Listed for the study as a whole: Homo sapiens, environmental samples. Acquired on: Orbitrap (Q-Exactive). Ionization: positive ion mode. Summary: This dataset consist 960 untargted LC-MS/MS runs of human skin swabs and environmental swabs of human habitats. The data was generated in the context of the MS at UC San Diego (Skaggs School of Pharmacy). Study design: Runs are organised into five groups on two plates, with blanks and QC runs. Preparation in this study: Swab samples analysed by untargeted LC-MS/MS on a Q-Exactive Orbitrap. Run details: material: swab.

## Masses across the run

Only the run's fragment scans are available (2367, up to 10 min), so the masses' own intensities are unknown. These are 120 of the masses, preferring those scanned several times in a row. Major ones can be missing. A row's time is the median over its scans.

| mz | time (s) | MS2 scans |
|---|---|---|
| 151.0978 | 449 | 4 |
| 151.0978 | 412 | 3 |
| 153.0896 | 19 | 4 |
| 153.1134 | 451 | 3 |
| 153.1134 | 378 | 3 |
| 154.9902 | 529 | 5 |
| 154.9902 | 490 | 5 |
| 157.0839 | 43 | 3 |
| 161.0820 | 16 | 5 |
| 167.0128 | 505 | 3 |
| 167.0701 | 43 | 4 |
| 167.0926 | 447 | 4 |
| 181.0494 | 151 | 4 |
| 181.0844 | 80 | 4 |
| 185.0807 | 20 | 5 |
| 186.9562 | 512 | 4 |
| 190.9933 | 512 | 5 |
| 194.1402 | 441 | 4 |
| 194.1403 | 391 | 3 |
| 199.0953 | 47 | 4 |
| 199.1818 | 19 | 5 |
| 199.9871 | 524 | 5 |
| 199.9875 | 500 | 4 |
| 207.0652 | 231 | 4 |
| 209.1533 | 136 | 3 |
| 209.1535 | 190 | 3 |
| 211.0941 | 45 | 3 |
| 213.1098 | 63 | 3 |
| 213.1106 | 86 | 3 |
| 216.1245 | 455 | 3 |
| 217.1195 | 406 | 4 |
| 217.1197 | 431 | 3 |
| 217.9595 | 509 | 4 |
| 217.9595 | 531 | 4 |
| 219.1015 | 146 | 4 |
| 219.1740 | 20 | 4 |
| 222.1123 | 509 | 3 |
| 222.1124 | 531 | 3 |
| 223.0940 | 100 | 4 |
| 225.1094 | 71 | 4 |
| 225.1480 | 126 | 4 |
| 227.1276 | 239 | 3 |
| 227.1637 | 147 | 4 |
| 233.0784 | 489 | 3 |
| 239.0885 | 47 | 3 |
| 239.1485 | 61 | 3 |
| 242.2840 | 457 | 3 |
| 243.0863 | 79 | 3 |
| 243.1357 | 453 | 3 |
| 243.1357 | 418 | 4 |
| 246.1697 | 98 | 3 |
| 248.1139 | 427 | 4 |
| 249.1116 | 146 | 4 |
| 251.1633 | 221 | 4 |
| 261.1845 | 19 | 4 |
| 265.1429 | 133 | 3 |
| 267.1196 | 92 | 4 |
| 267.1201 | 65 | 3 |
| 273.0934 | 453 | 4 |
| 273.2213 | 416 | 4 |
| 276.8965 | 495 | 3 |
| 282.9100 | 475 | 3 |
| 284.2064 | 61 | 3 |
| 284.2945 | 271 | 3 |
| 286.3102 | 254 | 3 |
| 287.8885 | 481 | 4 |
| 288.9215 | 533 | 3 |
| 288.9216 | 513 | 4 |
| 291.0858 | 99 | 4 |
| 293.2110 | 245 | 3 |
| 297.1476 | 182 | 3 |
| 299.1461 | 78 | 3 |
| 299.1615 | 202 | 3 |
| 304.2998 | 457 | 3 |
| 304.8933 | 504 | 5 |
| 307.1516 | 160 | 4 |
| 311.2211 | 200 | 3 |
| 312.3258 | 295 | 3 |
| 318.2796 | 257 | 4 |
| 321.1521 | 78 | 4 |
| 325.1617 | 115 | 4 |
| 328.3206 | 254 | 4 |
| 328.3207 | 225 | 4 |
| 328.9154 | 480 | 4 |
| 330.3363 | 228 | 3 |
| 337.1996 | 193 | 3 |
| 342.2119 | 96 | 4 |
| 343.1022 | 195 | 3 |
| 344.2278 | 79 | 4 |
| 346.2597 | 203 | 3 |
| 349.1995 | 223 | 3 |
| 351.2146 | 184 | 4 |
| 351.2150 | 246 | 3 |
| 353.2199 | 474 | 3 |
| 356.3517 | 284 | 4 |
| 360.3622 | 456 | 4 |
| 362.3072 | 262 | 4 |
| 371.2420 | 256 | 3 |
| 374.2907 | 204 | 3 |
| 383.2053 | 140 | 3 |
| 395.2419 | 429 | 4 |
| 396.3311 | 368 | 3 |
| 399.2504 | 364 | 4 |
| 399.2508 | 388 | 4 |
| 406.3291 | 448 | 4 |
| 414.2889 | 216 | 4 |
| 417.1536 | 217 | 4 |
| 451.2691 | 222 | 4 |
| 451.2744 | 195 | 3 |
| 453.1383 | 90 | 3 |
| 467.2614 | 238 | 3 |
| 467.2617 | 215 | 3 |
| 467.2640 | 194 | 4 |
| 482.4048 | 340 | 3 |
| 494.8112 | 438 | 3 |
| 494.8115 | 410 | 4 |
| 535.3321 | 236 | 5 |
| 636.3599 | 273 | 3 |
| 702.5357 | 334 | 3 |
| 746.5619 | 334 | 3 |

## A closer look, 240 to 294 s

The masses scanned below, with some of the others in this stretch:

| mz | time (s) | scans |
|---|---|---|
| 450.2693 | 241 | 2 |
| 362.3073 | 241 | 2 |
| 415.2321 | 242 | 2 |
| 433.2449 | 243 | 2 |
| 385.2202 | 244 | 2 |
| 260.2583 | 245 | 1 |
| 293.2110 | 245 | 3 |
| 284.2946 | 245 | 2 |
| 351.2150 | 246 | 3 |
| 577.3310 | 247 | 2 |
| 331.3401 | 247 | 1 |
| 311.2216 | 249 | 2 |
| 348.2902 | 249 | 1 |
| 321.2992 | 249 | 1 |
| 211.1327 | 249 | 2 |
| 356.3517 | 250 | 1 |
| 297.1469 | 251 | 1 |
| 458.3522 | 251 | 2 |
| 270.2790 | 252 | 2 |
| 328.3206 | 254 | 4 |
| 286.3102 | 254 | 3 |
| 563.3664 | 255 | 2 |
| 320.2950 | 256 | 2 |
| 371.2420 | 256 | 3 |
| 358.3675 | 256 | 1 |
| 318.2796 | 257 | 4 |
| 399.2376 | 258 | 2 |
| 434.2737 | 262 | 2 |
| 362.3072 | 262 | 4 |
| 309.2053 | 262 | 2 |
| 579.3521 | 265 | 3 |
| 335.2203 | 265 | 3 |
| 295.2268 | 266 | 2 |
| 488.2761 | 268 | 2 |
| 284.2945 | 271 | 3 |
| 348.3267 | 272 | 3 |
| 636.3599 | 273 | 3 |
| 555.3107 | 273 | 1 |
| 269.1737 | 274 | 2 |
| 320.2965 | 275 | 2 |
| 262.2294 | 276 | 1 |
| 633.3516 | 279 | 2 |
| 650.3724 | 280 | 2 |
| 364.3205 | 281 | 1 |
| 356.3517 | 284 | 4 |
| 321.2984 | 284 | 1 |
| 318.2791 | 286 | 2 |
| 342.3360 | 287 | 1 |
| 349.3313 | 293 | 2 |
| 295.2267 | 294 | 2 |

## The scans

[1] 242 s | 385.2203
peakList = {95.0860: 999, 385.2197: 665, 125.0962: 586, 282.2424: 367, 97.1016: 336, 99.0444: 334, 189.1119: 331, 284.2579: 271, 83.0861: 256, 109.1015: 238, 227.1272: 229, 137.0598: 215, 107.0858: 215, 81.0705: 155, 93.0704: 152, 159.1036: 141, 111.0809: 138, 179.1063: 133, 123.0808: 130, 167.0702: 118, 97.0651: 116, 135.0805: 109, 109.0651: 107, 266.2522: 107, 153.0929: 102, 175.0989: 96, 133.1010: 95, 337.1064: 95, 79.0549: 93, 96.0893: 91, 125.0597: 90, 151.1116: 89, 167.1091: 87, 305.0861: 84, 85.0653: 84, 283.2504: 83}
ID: Small ions: 151.1116 C10H15O+, 135.0805 C9H11O+, 133.1010 C10H13+, 125.0962 C8H13O+, 125.0597 C7H9O2+, 123.0808 C8H11O+, 111.0809 C7H11O+, 109.1015 C8H13+, 109.0651 C7H9O+, 107.0858 C8H11+, 99.0444 C5H7O2+, 97.1016 C7H13+, 97.0651 C6H9O+, 95.0860 C7H11+, 93.0704 C7H9+, 85.0653 C5H9O+, 83.0861 C6H11+, 81.0705 C6H9+, 79.0549 C6H7+.

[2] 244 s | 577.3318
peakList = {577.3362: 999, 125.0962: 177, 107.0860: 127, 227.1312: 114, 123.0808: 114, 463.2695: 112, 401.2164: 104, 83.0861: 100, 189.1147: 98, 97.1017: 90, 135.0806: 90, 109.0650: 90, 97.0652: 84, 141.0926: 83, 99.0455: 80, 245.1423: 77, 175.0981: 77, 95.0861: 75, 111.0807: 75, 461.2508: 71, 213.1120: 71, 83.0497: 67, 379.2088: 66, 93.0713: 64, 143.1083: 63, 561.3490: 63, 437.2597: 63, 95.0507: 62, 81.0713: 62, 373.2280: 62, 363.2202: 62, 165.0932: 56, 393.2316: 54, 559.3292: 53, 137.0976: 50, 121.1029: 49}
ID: Small ions: 135.0806 C9H11O+, 125.0962 C8H13O+, 123.0808 C8H11O+, 111.0807 C7H11O+, 109.0650 C7H9O+, 107.0860 C8H11+, 97.1017 C7H13+, 97.0652 C6H9O+, 95.0861 C7H11+, 83.0861 C6H11+, 83.0497 C5H7O+.

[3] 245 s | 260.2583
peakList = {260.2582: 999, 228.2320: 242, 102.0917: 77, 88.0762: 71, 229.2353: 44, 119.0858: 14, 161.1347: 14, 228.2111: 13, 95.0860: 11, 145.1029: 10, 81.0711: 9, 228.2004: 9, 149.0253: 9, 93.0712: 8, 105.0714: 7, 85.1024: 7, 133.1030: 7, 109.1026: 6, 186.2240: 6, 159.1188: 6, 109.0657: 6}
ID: Best ion formula, uncertain: C15H34NO2+. A better scan would help confirm this. (p = 0.84).
Assigned peaks:
260.2582 = C15H34NO2+ precursor
228.2320 = C14H30NO+ (loss of CH4O)
102.0917 = C5H12NO+
95.0860 = C7H11+
88.0762 = C4H10NO+
Structure candidates for C15H30O2 [M+NH4]+, most likely first:
Pentadecanoic acid, CCCCCCCCCCCCCCC(=O)O 0.25
Methyl tetradecanoate, CCCCCCCCCCCCCC(=O)OC 0.14
something else 0.61

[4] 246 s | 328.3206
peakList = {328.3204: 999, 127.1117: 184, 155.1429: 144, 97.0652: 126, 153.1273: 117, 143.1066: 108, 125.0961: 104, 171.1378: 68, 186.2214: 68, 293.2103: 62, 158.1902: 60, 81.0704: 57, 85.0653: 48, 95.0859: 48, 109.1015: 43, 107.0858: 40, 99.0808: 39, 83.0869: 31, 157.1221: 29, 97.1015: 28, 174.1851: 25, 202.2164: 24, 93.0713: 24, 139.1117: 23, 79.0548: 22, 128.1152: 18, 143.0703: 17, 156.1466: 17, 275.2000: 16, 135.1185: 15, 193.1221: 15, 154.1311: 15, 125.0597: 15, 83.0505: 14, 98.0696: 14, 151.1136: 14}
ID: Best ion formula, uncertain: C20H42NO2+. (p = 0.82).
Assigned peaks:
328.3204 = C20H42NO2+ precursor
202.2164 = C12H28NO+
186.2214 = C12H28N+
174.1851 = C10H24NO+
171.1378 = C10H19O2+
158.1902 = C10H24N+
157.1221 = C9H17O2+
155.1429 = C10H19O+
153.1273 = C10H17O+
143.1066 = C8H15O2+
139.1117 = C9H15O+
127.1117 = C8H15O+
125.0961 = C8H13O+
109.1015 = C8H13+
107.0858 = C8H11+
99.0808 = C6H11O+
97.1015 = C7H13+
97.0652 = C6H9O+
95.0859 = C7H11+
85.0653 = C5H9O+
81.0704 = C6H9+
79.0548 = C6H7+

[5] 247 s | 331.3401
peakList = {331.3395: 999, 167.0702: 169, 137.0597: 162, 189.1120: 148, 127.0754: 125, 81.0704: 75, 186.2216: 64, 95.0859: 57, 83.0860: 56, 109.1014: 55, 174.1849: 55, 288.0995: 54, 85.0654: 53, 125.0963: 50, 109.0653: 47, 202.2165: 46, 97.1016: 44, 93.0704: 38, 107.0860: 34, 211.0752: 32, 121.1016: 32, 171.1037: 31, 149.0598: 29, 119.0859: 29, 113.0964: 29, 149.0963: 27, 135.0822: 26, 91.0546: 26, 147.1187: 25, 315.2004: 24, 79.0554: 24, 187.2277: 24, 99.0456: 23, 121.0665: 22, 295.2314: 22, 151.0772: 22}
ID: Small ions: 127.0754 C7H11O2+, 125.0963 C8H13O+, 121.1016 C9H13+, 119.0859 C9H11+, 113.0964 C7H13O+, 109.1014 C8H13+, 109.0653 C7H9O+, 107.0860 C8H11+, 97.1016 C7H13+, 95.0859 C7H11+, 93.0704 C7H9+, 91.0546 C7H7+, 85.0654 C5H9O+, 83.0860 C6H11+, 81.0704 C6H9+.

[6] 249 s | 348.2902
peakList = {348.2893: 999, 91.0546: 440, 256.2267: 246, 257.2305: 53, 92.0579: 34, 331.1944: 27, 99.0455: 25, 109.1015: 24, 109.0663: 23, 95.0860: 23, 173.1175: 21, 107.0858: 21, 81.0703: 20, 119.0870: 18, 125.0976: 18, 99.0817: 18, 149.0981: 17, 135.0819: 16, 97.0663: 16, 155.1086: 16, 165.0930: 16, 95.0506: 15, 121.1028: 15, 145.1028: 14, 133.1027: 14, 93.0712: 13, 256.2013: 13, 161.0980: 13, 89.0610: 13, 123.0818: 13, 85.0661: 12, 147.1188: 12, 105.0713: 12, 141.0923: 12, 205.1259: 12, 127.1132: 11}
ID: Likely formula C22H38NO2 ([M]+, ion C22H38NO2+). A better scan would help confirm this. (p = 0.73).
Assigned peaks:
348.2893 = C22H38NO2+ precursor
256.2267 = C15H30NO2+ (loss of C7H8)
109.1015 = C8H13+
107.0858 = C8H11+
95.0860 = C7H11+
91.0546 = C7H7+
81.0703 = C6H9+
Structure candidates for C22H38NO2 [M]+, most likely first:
C[N+](C)(CCCCCCCCCCCCC(=O)O)Cc1ccccc1 (in silico) 0.11
Benzyl-(1-methoxycarbonyl-undecyl)-dimethyl-ammonium, CCCCCCCCCCC(C(=O)OC)[N+](C)(C)Cc1ccccc1 0.05
something else 0.84

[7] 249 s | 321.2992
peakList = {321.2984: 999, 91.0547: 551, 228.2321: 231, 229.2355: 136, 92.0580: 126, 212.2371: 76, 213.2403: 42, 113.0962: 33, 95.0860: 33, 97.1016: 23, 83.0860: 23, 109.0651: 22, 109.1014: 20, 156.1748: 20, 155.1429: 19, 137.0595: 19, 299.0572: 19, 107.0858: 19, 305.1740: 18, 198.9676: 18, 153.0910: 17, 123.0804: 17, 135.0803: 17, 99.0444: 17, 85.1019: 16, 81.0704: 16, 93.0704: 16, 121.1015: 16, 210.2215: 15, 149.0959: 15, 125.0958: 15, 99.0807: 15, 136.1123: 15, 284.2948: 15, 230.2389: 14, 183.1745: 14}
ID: Best ion formula, uncertain: C21H38NO+. What was isolated is the M+1 isotope of that ion. (p = 0.74)

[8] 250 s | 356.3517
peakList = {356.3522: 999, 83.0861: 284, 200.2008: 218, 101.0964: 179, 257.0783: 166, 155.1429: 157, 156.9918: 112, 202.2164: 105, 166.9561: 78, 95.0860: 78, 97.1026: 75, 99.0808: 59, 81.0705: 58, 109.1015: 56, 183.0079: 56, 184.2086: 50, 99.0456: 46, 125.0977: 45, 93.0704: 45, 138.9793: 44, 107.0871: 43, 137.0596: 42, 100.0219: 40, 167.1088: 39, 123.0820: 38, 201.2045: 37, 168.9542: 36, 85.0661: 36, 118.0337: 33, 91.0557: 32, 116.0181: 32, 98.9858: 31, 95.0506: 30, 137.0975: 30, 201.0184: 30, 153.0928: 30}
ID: Best ion formula, uncertain: C22H46NO2+.

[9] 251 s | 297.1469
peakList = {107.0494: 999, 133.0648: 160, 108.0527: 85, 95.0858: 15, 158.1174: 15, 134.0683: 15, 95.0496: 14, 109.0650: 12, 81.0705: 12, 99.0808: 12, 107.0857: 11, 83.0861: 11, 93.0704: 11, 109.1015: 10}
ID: Likely formula C19H20O3 ([M+H]+, ion C19H21O3+). (p = 0.87).
Assigned peaks:
133.0648 = C9H9O+
107.0494 = C7H7O+
Structure candidates for C19H20O3 [M+H]+, most likely first:
Platyphyllenone, O=C(C=CCCc1ccc(O)cc1)CCc1ccc(O)cc1 0.37
something else 0.63

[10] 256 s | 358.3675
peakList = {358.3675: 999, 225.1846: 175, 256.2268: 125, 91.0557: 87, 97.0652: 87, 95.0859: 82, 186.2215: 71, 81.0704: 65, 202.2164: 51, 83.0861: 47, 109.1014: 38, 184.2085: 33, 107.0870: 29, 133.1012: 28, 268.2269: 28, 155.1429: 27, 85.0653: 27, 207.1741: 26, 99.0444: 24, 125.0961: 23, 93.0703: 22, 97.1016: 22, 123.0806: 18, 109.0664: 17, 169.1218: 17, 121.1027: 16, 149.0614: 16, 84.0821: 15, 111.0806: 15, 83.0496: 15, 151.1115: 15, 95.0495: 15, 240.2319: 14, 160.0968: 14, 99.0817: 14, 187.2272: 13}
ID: Best ion formula, uncertain: C22H48NO2+. A better scan would help confirm this.

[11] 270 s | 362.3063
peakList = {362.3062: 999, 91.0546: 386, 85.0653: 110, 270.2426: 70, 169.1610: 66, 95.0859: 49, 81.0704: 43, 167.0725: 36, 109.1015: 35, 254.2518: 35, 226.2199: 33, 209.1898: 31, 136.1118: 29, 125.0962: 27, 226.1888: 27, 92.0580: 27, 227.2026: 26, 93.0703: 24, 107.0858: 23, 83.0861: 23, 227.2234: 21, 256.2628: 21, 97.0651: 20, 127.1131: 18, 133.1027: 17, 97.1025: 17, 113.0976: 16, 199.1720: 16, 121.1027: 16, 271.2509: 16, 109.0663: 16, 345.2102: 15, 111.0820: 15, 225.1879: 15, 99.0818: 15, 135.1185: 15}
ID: [M]+ of C23H40NO2; a weak lead is C[N+](C)(CCCCCCCCCCCCCC(=O)O)Cc1ccccc1 or something close to it. (p = 0.68).
Assigned peaks:
362.3062 = C23H40NO2+ precursor
270.2426 = C16H32NO2+ (loss of C7H8)
256.2628 = C16H34NO+
209.1898 = C14H25O+
136.1118 = C9H14N+
125.0962 = C8H13O+
109.1015 = C8H13+
107.0858 = C8H11+
97.0651 = C6H9O+
95.0859 = C7H11+
93.0703 = C7H9+
91.0546 = C7H7+
85.0653 = C5H9O+
83.0861 = C6H11+
81.0704 = C6H9+

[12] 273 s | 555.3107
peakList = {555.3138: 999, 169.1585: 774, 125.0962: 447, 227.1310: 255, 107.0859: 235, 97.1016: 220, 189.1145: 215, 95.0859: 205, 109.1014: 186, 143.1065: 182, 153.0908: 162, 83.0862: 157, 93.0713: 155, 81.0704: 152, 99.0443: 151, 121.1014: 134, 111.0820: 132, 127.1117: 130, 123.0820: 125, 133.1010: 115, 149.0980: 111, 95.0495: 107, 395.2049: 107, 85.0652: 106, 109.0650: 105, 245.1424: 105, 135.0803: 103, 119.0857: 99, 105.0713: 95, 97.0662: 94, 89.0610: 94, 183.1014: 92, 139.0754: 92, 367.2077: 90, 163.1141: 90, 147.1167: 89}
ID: Best ion formula, uncertain: C27H48NaO10+.
Assigned peaks:
555.3138 = C27H48NaO10+ precursor
395.2049 = C19H32NaO7+
183.1014 = C10H15O3+
169.1585 = C11H21O+
153.0908 = C9H13O2+
147.1167 = C11H15+
143.1065 = C8H15O2+
139.0754 = C8H11O2+
135.0803 = C9H11O+
133.1010 = C10H13+
127.1117 = C8H15O+
125.0962 = C8H13O+
121.1014 = C9H13+
119.0857 = C9H11+
109.1014 = C8H13+
109.0650 = C7H9O+
107.0859 = C8H11+
99.0443 = C5H7O2+
97.1016 = C7H13+
95.0859 = C7H11+
95.0495 = C6H7O+
85.0652 = C5H9O+
83.0862 = C6H11+
81.0704 = C6H9+

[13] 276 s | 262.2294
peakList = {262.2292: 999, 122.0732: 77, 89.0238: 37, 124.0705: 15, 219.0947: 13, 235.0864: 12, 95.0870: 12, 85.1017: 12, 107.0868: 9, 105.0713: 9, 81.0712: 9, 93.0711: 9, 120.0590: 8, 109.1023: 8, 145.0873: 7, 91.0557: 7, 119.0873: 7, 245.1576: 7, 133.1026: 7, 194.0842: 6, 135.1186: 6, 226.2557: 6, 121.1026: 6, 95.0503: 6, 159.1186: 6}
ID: Small ions: 85.1017 C6H13+.

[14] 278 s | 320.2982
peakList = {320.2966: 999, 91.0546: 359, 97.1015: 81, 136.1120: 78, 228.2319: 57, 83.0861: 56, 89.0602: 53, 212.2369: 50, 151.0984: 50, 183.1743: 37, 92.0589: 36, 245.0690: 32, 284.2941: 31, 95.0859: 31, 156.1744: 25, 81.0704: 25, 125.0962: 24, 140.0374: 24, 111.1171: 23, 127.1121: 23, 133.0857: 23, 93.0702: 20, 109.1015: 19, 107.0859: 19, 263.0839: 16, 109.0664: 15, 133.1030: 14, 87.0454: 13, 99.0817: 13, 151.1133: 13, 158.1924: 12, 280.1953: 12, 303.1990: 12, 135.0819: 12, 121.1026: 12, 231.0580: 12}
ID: Small ions: 111.1171 C8H15+, 109.1015 C8H13+, 107.0859 C8H11+, 97.1015 C7H13+, 95.0859 C7H11+, 93.0702 C7H9+, 91.0546 C7H7+, 89.0602 C4H9O2+, 83.0861 C6H11+, 81.0704 C6H9+.

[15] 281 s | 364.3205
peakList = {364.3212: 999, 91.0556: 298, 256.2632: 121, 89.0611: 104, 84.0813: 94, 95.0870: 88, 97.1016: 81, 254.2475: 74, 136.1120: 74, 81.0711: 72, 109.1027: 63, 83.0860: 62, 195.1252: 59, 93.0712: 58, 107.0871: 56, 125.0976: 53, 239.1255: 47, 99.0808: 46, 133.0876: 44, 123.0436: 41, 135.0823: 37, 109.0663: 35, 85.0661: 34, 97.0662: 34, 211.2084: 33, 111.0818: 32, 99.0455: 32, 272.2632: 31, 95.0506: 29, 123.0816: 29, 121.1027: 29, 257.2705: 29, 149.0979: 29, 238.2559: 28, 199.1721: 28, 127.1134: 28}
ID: Ion formula C23H42NO2+; adduct and structure open. This ion alone may not settle the call.

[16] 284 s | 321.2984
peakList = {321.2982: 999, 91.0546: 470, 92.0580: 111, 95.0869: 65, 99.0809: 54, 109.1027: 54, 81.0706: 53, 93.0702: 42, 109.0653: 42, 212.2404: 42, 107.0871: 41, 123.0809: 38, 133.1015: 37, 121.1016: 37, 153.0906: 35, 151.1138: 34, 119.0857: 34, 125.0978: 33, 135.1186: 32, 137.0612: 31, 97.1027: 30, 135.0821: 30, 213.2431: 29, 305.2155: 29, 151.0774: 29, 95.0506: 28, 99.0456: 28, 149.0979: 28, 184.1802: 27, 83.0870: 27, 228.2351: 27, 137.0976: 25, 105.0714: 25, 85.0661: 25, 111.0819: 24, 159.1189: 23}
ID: Best ion formula, uncertain: C21H38NO+. What was isolated is the M+1 isotope of that ion. (p = 0.80)

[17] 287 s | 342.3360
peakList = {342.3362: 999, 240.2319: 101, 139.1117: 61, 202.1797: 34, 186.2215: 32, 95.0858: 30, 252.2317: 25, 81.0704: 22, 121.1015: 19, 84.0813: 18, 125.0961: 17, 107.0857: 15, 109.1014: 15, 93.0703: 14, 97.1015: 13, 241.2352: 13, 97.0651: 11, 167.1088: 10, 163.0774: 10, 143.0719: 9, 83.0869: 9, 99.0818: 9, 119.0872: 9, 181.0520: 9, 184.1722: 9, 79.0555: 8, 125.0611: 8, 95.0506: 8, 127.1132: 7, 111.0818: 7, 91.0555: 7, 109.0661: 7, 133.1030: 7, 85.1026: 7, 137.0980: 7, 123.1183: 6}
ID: Best ion formula, uncertain: C21H44NO2+. (p = 0.83).
Assigned peaks:
342.3362 = C21H44NO2+ precursor
240.2319 = C15H30NO+
202.1797 = C11H24NO2+
186.2215 = C12H28N+
139.1117 = C9H15O+
125.0961 = C8H13O+
121.1015 = C9H13+
109.1014 = C8H13+
107.0857 = C8H11+
97.1015 = C7H13+
97.0651 = C6H9O+
95.0858 = C7H11+
93.0703 = C7H9+
84.0813 = C5H10N+
81.0704 = C6H9+
Structure candidates for C21H43NO2 [M+H]+, most likely first:
3-amino-3-hexadec-1-en-4-ylpentane-1,5-diol, C=CCC(CCCCCCCCCCCC)C(N)(CCO)CCO 0.10
something else 0.90

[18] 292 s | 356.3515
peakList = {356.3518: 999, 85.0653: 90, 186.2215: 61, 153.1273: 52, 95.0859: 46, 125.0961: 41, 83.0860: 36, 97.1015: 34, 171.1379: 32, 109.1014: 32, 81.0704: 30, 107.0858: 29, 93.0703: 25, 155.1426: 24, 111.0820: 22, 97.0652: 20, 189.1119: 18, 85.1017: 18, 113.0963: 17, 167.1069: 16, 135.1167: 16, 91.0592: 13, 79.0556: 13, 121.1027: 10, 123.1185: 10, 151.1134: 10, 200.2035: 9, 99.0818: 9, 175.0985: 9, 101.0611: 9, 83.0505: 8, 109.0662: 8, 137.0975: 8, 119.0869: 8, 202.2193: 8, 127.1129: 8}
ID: Best ion formula, uncertain: C22H46NO2+. (p = 0.82).
Assigned peaks:
356.3518 = C22H46NO2+ precursor
186.2215 = C12H28N+
171.1379 = C10H19O2+
155.1426 = C10H19O+
153.1273 = C10H17O+
135.1167 = C10H15+
125.0961 = C8H13O+
113.0963 = C7H13O+
109.1014 = C8H13+
107.0858 = C8H11+
97.1015 = C7H13+
97.0652 = C6H9O+
95.0859 = C7H11+
93.0703 = C7H9+
85.1017 = C6H13+
85.0653 = C5H9O+
83.0860 = C6H11+
81.0704 = C6H9+

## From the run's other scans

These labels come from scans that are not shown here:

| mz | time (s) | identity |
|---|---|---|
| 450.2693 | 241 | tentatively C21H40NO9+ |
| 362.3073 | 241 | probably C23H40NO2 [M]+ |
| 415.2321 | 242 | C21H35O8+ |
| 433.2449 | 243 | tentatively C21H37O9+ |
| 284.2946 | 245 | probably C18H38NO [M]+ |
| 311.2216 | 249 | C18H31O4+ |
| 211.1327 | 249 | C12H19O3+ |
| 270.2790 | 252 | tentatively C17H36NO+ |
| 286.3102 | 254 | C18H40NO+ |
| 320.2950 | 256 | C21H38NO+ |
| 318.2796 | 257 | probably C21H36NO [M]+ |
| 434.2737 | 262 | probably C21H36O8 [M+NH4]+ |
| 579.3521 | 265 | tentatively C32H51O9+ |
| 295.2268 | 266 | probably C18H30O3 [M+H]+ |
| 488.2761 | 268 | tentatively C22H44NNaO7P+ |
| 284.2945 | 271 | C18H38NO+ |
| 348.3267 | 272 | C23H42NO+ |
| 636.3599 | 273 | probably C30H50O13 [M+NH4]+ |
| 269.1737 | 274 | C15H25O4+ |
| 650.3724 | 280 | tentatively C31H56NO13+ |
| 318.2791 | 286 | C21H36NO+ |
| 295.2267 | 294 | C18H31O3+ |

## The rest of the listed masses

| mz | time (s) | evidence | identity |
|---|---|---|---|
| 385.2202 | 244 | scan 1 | unlabelled |
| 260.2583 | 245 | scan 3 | tentatively C15H34NO2+ |
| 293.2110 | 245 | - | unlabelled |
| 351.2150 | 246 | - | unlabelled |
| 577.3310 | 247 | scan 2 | unlabelled |
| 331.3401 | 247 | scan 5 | unlabelled |
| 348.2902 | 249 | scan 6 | probably C22H38NO2 [M]+ |
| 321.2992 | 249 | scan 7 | perhaps an isotope peak of C21H38NO+ |
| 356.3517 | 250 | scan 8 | tentatively C22H46NO2+ |
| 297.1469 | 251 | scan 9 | probably C19H20O3 [M+H]+ |
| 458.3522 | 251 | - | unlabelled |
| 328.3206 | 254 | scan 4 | tentatively C20H42NO2+ |
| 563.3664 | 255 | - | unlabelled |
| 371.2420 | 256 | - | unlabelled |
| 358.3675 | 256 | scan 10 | tentatively C22H48NO2+ |
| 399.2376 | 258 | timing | probably [M+H-H2O]+ of the molecule that gives 434.2737 (C21H36O8) |
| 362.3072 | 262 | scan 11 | tentatively C[N+](C)(CCCCCCCCCCCCCC(=O)O)Cc1ccccc1 or an isomer, C23H40NO2 [M]+ |
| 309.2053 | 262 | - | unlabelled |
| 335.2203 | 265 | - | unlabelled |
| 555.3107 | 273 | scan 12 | tentatively C27H48NaO10+ |
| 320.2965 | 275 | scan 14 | unlabelled |
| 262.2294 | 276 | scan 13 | unlabelled |
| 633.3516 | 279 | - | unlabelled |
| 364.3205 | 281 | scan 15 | probably C23H42NO2+ |
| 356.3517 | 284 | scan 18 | tentatively C22H46NO2+ |
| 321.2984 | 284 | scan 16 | perhaps an isotope peak of C21H38NO+ |
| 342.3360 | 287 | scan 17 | tentatively C21H44NO2+ |
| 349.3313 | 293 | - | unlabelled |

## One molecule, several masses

- At 262 s, 2 masses probably come from one molecule, C21H36O8: 434.2737 [M+NH4]+ and 399.2376 [M+H-H2O]+.